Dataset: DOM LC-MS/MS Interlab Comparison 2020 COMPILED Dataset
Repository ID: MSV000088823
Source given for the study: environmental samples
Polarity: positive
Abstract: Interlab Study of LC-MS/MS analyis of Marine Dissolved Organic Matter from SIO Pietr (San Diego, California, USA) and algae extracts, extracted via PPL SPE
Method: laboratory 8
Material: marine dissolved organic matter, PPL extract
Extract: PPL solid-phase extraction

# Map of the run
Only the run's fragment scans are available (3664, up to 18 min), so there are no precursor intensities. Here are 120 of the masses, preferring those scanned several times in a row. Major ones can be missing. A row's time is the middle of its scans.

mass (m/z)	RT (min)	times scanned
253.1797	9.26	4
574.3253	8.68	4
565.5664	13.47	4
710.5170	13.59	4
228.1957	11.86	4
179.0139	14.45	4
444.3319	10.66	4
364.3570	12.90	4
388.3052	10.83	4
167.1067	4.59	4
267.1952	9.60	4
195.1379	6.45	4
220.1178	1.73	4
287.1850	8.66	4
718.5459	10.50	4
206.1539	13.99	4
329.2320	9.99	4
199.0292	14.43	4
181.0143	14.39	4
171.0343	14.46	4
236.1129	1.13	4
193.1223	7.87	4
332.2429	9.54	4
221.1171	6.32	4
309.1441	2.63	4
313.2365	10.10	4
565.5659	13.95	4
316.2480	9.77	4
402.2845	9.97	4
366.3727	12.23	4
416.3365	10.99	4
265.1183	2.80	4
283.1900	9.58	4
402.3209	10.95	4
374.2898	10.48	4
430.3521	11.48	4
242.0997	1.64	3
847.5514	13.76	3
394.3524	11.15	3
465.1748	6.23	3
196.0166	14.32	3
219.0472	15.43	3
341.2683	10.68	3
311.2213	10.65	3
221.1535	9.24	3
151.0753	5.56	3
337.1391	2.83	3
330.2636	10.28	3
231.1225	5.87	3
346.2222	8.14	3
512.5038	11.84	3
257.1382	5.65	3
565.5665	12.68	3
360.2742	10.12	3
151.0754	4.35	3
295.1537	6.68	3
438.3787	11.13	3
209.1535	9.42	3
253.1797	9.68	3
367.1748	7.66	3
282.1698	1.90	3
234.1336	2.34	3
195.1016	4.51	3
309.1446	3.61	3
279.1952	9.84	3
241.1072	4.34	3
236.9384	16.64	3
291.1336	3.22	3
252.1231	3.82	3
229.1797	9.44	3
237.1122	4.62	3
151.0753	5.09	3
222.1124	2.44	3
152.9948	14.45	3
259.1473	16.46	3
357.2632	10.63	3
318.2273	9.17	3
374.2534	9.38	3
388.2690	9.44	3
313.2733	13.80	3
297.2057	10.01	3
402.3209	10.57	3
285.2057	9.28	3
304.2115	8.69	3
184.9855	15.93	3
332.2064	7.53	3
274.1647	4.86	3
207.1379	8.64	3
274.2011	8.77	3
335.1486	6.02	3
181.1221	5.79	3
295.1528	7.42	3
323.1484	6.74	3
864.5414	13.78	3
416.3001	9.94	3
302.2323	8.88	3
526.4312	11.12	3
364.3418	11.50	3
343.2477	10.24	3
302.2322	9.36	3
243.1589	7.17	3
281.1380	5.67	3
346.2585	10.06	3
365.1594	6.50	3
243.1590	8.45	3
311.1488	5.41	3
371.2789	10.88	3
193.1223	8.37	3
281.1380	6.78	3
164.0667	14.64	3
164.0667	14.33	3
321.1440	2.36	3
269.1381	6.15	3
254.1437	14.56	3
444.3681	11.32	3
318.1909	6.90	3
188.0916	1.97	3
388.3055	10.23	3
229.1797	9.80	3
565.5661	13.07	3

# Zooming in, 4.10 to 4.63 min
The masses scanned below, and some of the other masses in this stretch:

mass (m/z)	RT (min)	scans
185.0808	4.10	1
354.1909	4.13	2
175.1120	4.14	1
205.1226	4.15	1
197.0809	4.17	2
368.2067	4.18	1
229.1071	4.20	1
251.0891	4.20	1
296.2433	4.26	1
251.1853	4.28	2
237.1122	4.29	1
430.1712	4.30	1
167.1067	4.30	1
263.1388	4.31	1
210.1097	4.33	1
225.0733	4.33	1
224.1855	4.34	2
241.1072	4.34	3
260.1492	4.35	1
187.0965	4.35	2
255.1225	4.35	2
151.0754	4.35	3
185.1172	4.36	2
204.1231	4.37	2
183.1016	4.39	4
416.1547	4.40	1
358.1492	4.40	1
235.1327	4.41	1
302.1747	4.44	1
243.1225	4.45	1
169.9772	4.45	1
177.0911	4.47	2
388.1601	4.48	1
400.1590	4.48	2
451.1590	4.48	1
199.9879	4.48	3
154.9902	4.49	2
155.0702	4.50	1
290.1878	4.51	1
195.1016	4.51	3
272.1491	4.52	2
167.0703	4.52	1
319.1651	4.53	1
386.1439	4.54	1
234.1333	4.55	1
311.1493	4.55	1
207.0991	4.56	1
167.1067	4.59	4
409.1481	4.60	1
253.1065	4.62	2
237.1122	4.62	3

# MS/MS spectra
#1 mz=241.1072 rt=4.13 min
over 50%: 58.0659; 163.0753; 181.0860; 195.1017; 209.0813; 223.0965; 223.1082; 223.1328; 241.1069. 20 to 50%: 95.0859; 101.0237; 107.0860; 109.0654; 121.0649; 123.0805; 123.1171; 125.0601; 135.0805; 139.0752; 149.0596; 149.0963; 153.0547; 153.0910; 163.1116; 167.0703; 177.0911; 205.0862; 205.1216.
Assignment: Ion C12H17O5+, likely [M+H]+ of C12H16O5; structure open.
Fragment ions: 241.1069 = C12H17O5+ precursor; 223.0965 = C12H15O4+ (H2O lost); 209.0813 = C11H13O4+ (CH4O lost); 205.0862 = C12H13O3+ (2 H2O lost); 195.1017 = C11H15O3+ (CH2O2 lost); 181.0860 = C10H13O3+ (C2H4O2 lost); 177.0911 = C11H13O2+ (CH2O2 + H2O lost); 167.0703 = C9H11O3+ (C3H6O2 lost); 163.1116 = C11H15O+ (CH2O4 lost); 163.0753 = C10H11O2+ (C2H6O3 lost); 153.0910 = C9H13O2+ (C3H4O3 lost); 153.0547 = C8H9O3+ (C4H8O2 lost); 149.0963 = C10H13O+ (C2H4O4 lost); 149.0596 = C9H9O2+ (C3H8O3 lost); 139.0752 = C8H11O2+ (C4H6O3 lost); 135.0805 = C9H11O+ (C3H6O4 lost); 125.0601 = C7H9O2+ (C5H8O3 lost); 123.1171 = C9H15+ (C3H2O5 lost); 123.0805 = C8H11O+ (C4H6O4 lost); 121.0649 = C8H9O+ (C4H8O4 lost); 109.0654 = C7H9O+ (C5H8O4 lost); 107.0860 = C8H11+ (C4H6O5 lost); 101.0237 = C4H5O3+ (C8H12O2 lost); 95.0859 = C7H11+ (C5H6O5 lost)

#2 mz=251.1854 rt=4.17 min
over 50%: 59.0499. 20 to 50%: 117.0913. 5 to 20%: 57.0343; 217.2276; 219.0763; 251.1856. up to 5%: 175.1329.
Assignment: [M+H]+ of C12H26O5; best candidate, uncertain: Tetrapropylene glycol, CC(O)COC(C)COC(C)COC(C)CO.
Chance of each structure for C12H26O5 [M+H]+: Tetrapropylene glycol, CC(O)COC(C)COC(C)COC(C)CO, p=0.51; CC(O)COCC(C)OC(C)COCC(C)O, p=0.07; 1-[2-[2-(2-hydroxypropoxy)propoxy]propoxy]propan-2-ol, CC(O)COCC(C)OCC(C)OCC(C)O, p=0.06; 3-[3-[3-(3-hydroxypropoxy)propoxy]propoxy]propan-1-ol, OCCCOCCCOCCCOCCCO, p=0.04; other, p=0.32
Fragment ions: 251.1856 = C12H27O5+ precursor; 175.1329 = C9H19O3+ (C3H8O2 lost); 117.0913 = C6H13O2+ (C6H14O3 lost); 59.0499 = C3H7O+ (C9H20O4 lost); 57.0343 = C3H5O+

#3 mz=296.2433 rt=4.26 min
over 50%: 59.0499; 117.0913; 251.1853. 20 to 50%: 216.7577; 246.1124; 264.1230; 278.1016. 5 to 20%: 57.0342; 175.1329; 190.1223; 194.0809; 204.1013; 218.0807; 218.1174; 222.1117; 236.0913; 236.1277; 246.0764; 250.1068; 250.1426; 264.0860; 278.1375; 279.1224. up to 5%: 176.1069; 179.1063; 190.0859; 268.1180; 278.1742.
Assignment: Tentative composition C14H34NO5+.
Fragment ions: 251.1853 = C12H27O5+ (C2H7N lost); 117.0913 = C6H13O2+; 59.0499 = C3H7O+; 57.0342 = C3H5O+

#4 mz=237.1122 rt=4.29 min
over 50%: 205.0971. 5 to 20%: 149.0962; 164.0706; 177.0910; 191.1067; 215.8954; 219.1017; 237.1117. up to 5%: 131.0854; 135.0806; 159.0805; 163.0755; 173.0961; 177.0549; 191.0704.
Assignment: Ion formula C13H17O4+; adduct and structure open. Much of the strong signal is not assigned to this ion.

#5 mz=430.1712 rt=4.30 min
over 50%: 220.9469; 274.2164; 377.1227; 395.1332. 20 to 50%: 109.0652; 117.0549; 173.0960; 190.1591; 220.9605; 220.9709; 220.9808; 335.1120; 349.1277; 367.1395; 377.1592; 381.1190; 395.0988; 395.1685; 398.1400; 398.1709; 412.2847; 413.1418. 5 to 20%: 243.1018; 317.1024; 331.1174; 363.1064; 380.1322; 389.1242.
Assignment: Ion formula C19H28NO10+; adduct and structure open. This scan alone may not settle the call.

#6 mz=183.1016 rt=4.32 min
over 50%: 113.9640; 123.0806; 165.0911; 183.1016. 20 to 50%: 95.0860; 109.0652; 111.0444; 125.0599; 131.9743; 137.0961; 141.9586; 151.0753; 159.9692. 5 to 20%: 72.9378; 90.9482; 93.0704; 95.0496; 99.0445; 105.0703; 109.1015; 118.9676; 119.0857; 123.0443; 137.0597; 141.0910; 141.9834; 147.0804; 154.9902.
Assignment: Ion C10H15O3+, likely [M+H]+ of C10H14O3; structure open.
Fragment ions: 183.1016 = C10H15O3+ precursor; 165.0911 = C10H13O2+ (H2O lost); 151.0753 = C9H11O2+ (CH4O lost); 147.0804 = C10H11O+ (2 H2O lost); 141.0910 = C8H13O2+ (C2H2O lost); 137.0961 = C9H13O+ (CH2O2 lost); 137.0597 = C8H9O2+ (C2H6O lost); 125.0599 = C7H9O2+ (C3H6O lost); 123.0806 = C8H11O+ (C2H4O2 lost); 123.0443 = C7H7O2+ (C3H8O lost); 119.0857 = C9H11+ (CH2O2 + H2O lost); 111.0444 = C6H7O2+ (C4H8O lost); 109.1015 = C8H13+ (C2H2O3 lost); 109.0652 = C7H9O+ (C3H6O2 lost); 105.0703 = C8H9+ (C2H6O3 lost); 99.0445 = C5H7O2+ (C5H8O lost); 95.0860 = C7H11+ (C3H4O3 lost); 95.0496 = C6H7O+ (C4H8O2 lost); 93.0704 = C7H9+ (C3H6O3 lost)

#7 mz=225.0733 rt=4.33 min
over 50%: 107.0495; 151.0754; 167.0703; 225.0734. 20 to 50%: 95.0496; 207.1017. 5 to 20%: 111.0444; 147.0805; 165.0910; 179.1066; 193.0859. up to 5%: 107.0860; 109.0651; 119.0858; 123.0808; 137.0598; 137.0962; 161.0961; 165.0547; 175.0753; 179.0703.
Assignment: Ion formula C9H14NaO5+; adduct and structure open. This ion alone may not settle the call.
Fragment ions: 225.0734 = C9H14NaO5+ precursor; 167.0703 = C9H11O3+; 151.0754 = C9H11O2+; 123.0808 = C8H11O+ (CH3NaO4 lost); 111.0444 = C6H7O2+ (C3H7NaO3 lost); 109.0651 = C7H9O+ (C2H5NaO4 lost); 107.0495 = C7H7O+; 95.0496 = C6H7O+ (C3H7NaO4 lost)

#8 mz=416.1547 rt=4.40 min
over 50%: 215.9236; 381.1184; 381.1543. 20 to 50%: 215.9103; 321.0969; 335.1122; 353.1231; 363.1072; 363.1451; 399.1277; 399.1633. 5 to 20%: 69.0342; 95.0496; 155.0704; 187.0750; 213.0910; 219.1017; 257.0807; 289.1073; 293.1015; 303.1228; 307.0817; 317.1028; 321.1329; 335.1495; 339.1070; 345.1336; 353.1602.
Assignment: Ion C18H26NO10+, likely [M+NH4]+ of C18H22O10; structure open.

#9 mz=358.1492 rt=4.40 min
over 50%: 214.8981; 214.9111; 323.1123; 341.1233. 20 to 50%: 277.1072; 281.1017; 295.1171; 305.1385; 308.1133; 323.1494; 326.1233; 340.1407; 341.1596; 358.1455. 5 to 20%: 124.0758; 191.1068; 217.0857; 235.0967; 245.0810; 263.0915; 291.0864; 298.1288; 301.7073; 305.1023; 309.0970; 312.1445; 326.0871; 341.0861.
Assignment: Ion formula C16H24NO8+; adduct and structure open.
Fragment ions: 341.1233 = C16H21O8+ (NH3 lost); 340.1407 = C16H22NO7+ (H2O lost); 326.1233 = C15H20NO7+ (CH4O lost); 323.1123 = C16H19O7+ (H2O + NH3 lost); 312.1445 = C15H22NO6+ (CH2O2 lost); 309.0970 = C15H17O7+; 308.1133 = C15H18NO6+; 305.1023 = C16H17O6+ (2 H2O + NH3 lost); 298.1288 = C14H20NO6+ (C2H4O2 lost); 291.0864 = C15H15O6+; 281.1017 = C14H17O6+ (C2H7NO2 lost); 277.1072 = C15H17O5+; 263.0915 = C14H15O5+; 245.0810 = C14H13O4+; 235.0967 = C13H15O4+ (C3H9NO4 lost); 217.0857 = C13H13O3+; 191.1068 = C12H15O2+ (C4H9NO6 lost)

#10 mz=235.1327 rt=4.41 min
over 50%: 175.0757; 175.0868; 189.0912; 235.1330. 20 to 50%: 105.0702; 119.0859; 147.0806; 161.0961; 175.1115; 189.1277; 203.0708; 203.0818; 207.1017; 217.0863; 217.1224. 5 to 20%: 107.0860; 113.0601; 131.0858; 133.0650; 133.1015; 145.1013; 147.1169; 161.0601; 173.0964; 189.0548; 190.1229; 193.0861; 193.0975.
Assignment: Ion C14H19O3+, likely [M+H]+ of C14H18O3; structure open.
Fragment ions: 235.1330 = C14H19O3+ precursor; 217.1224 = C14H17O2+ (H2O lost); 207.1017 = C12H15O3+ (C2H4 lost); 193.0861 = C11H13O3+ (C3H6 lost); 189.1277 = C13H17O+ (CH2O2 lost); 189.0912 = C12H13O2+ (C2H6O lost); 175.1115 = C12H15O+ (C2H4O2 lost); 175.0757 = C11H11O2+ (C3H8O lost); 173.0964 = C12H13O+ (C2H6O2 lost); 161.0961 = C11H13O+ (C3H6O2 lost); 161.0601 = C10H9O2+ (C4H10O lost); 147.1169 = C11H15+ (C3H4O3 lost); 147.0806 = C10H11O+ (C4H8O2 lost); 145.1013 = C11H13+ (C3H6O3 lost); 133.1015 = C10H13+ (C4H6O3 lost); 133.0650 = C9H9O+ (C5H10O2 lost); 131.0858 = C10H11+ (C4H8O3 lost); 119.0859 = C9H11+ (C5H8O3 lost); 113.0601 = C6H9O2+ (C8H10O lost); 107.0860 = C8H11+ (C6H8O3 lost); 105.0702 = C8H9+ (C6H10O3 lost)

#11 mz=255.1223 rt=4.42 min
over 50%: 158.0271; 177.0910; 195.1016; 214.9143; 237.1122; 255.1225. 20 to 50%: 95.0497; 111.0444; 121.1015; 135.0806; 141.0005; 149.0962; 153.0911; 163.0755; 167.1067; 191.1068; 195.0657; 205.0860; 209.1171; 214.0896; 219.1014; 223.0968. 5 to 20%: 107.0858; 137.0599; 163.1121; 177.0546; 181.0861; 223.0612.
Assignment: Ion C13H19O5+, likely [M+H]+ of C13H18O5; structure open.
Chance of each structure for C13H18O5 [M+H]+: CC(=O)C(CC(=O)O)C1=C(O)CC(C)(C)CC1=O, p=0.15; CC1CCC2CC(=O)OC3OC4CCC1C23OO4, p=0.04; 3,4-dimethyl-5-carboxyethyl-2-furanbutanoic acid, Cc1c(CCCC(=O)O)oc(CCC(=O)O)c1C, p=0.04; other, p=0.77
Fragment ions: 255.1225 = C13H19O5+ precursor; 237.1122 = C13H17O4+ (H2O lost); 223.0968 = C12H15O4+ (CH4O lost); 219.1014 = C13H15O3+ (2 H2O lost); 209.1171 = C12H17O3+ (CH2O2 lost); 205.0860 = C12H13O3+; 195.1016 = C11H15O3+ (C2H4O2 lost); 195.0657 = C10H11O4+ (C3H8O lost); 191.1068 = C12H15O2+ (CH2O2 + H2O lost); 181.0861 = C10H13O3+ (C3H6O2 lost); 177.0910 = C11H13O2+ (C2H6O3 lost); 177.0546 = C10H9O3+; 167.1067 = C10H15O2+ (C3H4O3 lost); 163.1121 = C11H15O+ (C2H4O4 lost); 163.0755 = C10H11O2+ (C3H8O3 lost); 153.0911 = C9H13O2+ (C4H6O3 lost); 149.0962 = C10H13O+ (C3H6O4 lost); 137.0599 = C8H9O2+ (C5H10O3 lost); 135.0806 = C9H11O+ (C4H8O4 lost); 121.1015 = C9H13+ (C4H6O5 lost); 111.0444 = C6H7O2+ (C7H12O3 lost); 107.0858 = C8H11+ (C5H8O5 lost); 95.0497 = C6H7O+ (C7H12O4 lost)

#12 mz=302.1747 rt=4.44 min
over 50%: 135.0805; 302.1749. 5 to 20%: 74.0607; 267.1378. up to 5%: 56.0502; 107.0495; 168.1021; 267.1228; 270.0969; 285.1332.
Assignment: Tentatively 4-[2-[4-(3-amino-2-hydroxypropoxy)phenyl]propan-2-yl]phenol, CC(C)(c1ccc(O)cc1)c1ccc(OCC(O)CN)cc1 or a related isomer (C18H23NO3, [M+H]+). Likely class: Benzene and substituted derivatives.
Chance of each structure for C18H23NO3 [M+H]+: 4-[2-[4-(3-amino-2-hydroxypropoxy)phenyl]propan-2-yl]phenol, CC(C)(c1ccc(O)cc1)c1ccc(OCC(O)CN)cc1, p=0.42; other, p=0.58
Fragment ions: 302.1749 = C18H24NO3+ precursor; 267.1378 = C18H19O2+ (H2O + NH3 lost); 168.1021 = C9H14NO2+ (C9H10O lost); 135.0805 = C9H11O+ (C9H13NO2 lost); 107.0495 = C7H7O+ (C11H17NO2 lost); 74.0607 = C3H8NO+; 56.0502 = C3H6N+

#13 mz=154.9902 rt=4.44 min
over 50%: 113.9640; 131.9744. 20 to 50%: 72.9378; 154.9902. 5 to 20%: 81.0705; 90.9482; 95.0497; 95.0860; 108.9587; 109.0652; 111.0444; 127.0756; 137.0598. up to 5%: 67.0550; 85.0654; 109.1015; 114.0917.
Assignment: Likely iron adduct ion: FeC4H7N2O+.

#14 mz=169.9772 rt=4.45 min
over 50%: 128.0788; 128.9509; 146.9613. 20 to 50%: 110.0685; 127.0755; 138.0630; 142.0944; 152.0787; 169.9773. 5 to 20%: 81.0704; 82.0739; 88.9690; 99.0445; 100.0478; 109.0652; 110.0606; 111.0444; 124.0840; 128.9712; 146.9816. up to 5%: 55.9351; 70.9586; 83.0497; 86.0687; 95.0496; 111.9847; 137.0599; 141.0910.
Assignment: Reads as inorganic or metal-containing ion. This scan alone may not settle the call.

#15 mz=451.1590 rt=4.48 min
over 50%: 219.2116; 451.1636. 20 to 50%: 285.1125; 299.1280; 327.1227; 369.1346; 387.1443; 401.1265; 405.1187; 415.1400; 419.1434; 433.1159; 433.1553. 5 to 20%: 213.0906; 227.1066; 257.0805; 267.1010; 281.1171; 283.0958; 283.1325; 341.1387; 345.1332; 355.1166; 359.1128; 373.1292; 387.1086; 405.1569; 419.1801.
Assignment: Losses from the precursor: 2 H2O to 415.1400, C2H6O to 405.1187, CH2O2 + H2O to 387.1443.

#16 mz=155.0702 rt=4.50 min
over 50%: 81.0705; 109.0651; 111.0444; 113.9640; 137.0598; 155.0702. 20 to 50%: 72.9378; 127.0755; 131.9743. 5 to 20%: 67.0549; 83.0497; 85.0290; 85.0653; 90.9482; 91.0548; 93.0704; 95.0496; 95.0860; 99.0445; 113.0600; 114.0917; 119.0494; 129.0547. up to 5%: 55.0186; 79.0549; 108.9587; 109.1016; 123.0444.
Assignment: Ion formula C8H11O3+; adduct and structure open.
Fragment ions: 155.0702 = C8H11O3+ precursor; 137.0598 = C8H9O2+ (H2O lost); 129.0547 = C6H9O3+ (C2H2 lost); 127.0755 = C7H11O2+ (CO lost); 123.0444 = C7H7O2+ (CH4O lost); 119.0494 = C8H7O+ (2 H2O lost); 113.0600 = C6H9O2+ (C2H2O lost); 111.0444 = C6H7O2+ (C2H4O lost); 109.0651 = C7H9O+ (CH2O2 lost); 99.0445 = C5H7O2+ (C3H4O lost); 95.0496 = C6H7O+ (C2H4O2 lost); 93.0704 = C7H9+ (CH2O3 lost); 91.0548 = C7H7+ (CH2O2 + H2O lost); 85.0653 = C5H9O+ (C3H2O2 lost); 85.0290 = C4H5O2+ (C4H6O lost); 83.0497 = C5H7O+ (C3H4O2 lost); 81.0705 = C6H9+ (C2H2O3 lost); 79.0549 = C6H7+ (C2H4O3 lost); 67.0549 = C5H7+ (C3H4O3 lost)

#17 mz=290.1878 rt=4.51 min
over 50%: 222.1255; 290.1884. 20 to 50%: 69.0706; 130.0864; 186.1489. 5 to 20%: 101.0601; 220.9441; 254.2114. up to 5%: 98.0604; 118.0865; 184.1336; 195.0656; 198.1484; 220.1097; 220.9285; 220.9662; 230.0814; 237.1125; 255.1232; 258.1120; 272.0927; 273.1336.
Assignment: Losses from the precursor: HCl to 254.2114, C5H8 to 222.1255. By mass alone: 130.0864 C6H12NO2+, 101.0601 C5H9O2+, 98.0604 C5H8NO+.

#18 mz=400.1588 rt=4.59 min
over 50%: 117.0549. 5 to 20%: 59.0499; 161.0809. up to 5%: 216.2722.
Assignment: Tentative composition C18H26NO9+.
Fragment ions: 161.0809 = C7H13O4+; 117.0549 = C5H9O3+; 59.0499 = C3H7O+

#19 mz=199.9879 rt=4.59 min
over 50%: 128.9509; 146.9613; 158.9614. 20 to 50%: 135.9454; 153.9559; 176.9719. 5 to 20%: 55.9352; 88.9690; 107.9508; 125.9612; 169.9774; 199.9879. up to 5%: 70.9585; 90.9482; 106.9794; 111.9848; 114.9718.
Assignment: Reads as inorganic or metal-containing ion.

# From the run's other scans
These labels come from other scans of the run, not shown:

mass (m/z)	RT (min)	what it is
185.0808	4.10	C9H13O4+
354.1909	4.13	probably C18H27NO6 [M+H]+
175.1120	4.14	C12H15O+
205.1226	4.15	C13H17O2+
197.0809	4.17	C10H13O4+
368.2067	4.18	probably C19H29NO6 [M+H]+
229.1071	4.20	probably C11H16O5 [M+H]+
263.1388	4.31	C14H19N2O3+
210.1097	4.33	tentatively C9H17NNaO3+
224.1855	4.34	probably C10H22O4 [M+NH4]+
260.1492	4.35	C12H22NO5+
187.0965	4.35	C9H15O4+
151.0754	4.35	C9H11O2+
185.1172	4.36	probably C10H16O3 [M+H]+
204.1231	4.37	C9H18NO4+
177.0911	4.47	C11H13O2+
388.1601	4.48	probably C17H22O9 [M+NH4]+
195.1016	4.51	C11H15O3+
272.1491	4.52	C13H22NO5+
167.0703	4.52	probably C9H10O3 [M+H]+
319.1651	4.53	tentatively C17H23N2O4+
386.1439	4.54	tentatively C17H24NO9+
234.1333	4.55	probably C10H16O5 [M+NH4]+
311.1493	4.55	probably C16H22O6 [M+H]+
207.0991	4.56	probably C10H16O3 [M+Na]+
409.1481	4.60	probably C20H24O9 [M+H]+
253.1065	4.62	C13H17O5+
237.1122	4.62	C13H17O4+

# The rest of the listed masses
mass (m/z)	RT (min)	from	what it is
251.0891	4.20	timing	probably [M+Na]+ of the molecule that gives 229.1071 (C11H16O5)
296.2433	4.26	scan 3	tentatively C14H34NO5+
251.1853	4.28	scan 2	tentatively Tetrapropylene glycol, C12H26O5 [M+H]+, usually a lab contaminant
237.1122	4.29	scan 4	probably C13H17O4+ (the spectrum may be mixed)
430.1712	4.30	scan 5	probably C19H28NO10+
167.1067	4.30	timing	probably [M+H-H2O]+ of the molecule that gives 185.1172 (C10H16O3)
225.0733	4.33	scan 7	probably C9H14NaO5+
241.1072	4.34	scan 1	probably C12H16O5 [M+H]+
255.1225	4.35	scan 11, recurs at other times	probably C13H18O5 [M+H]+ (perhaps background, or a peak's tail)
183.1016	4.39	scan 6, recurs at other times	probably C10H14O3 [M+H]+ (perhaps background, or a peak's tail)
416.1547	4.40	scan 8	probably C18H22O10 [M+NH4]+
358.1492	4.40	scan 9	C16H24NO8+
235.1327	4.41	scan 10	probably C14H18O3 [M+H]+
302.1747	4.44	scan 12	tentatively 4-[2-[4-(3-amino-2-hydroxypropoxy)phenyl]propan-2-yl]phenol or an isomer, C18H23NO3 [M+H]+, usually a lab contaminant
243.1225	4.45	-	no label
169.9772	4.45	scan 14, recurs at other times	probably an inorganic or metal-containing ion (perhaps background, or a peak's tail)
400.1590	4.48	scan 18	tentatively C18H26NO9+
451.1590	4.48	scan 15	no label
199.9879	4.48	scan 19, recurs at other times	probably an inorganic or metal-containing ion (perhaps background, or a peak's tail)
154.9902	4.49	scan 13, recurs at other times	probably an iron adduct ion (perhaps background, or a peak's tail)
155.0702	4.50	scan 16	C8H11O3+
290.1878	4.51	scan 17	no label
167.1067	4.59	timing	probably [M+H-H2O]+ of the molecule that gives 207.0991 (C10H16O3)

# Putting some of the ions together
- At 4.20 min, 2 masses probably come from one molecule, C11H16O5: 229.1071 [M+H]+ and 251.0891 [M+Na]+.
- At 4.36 min, 2 masses probably come from one molecule, C10H16O3: 185.1172 [M+H]+ and 167.1067 [M+H-H2O]+.
- At 4.56 min, 2 masses probably come from one molecule, C10H16O3: 207.0991 [M+Na]+ and 167.1067 [M+H-H2O]+.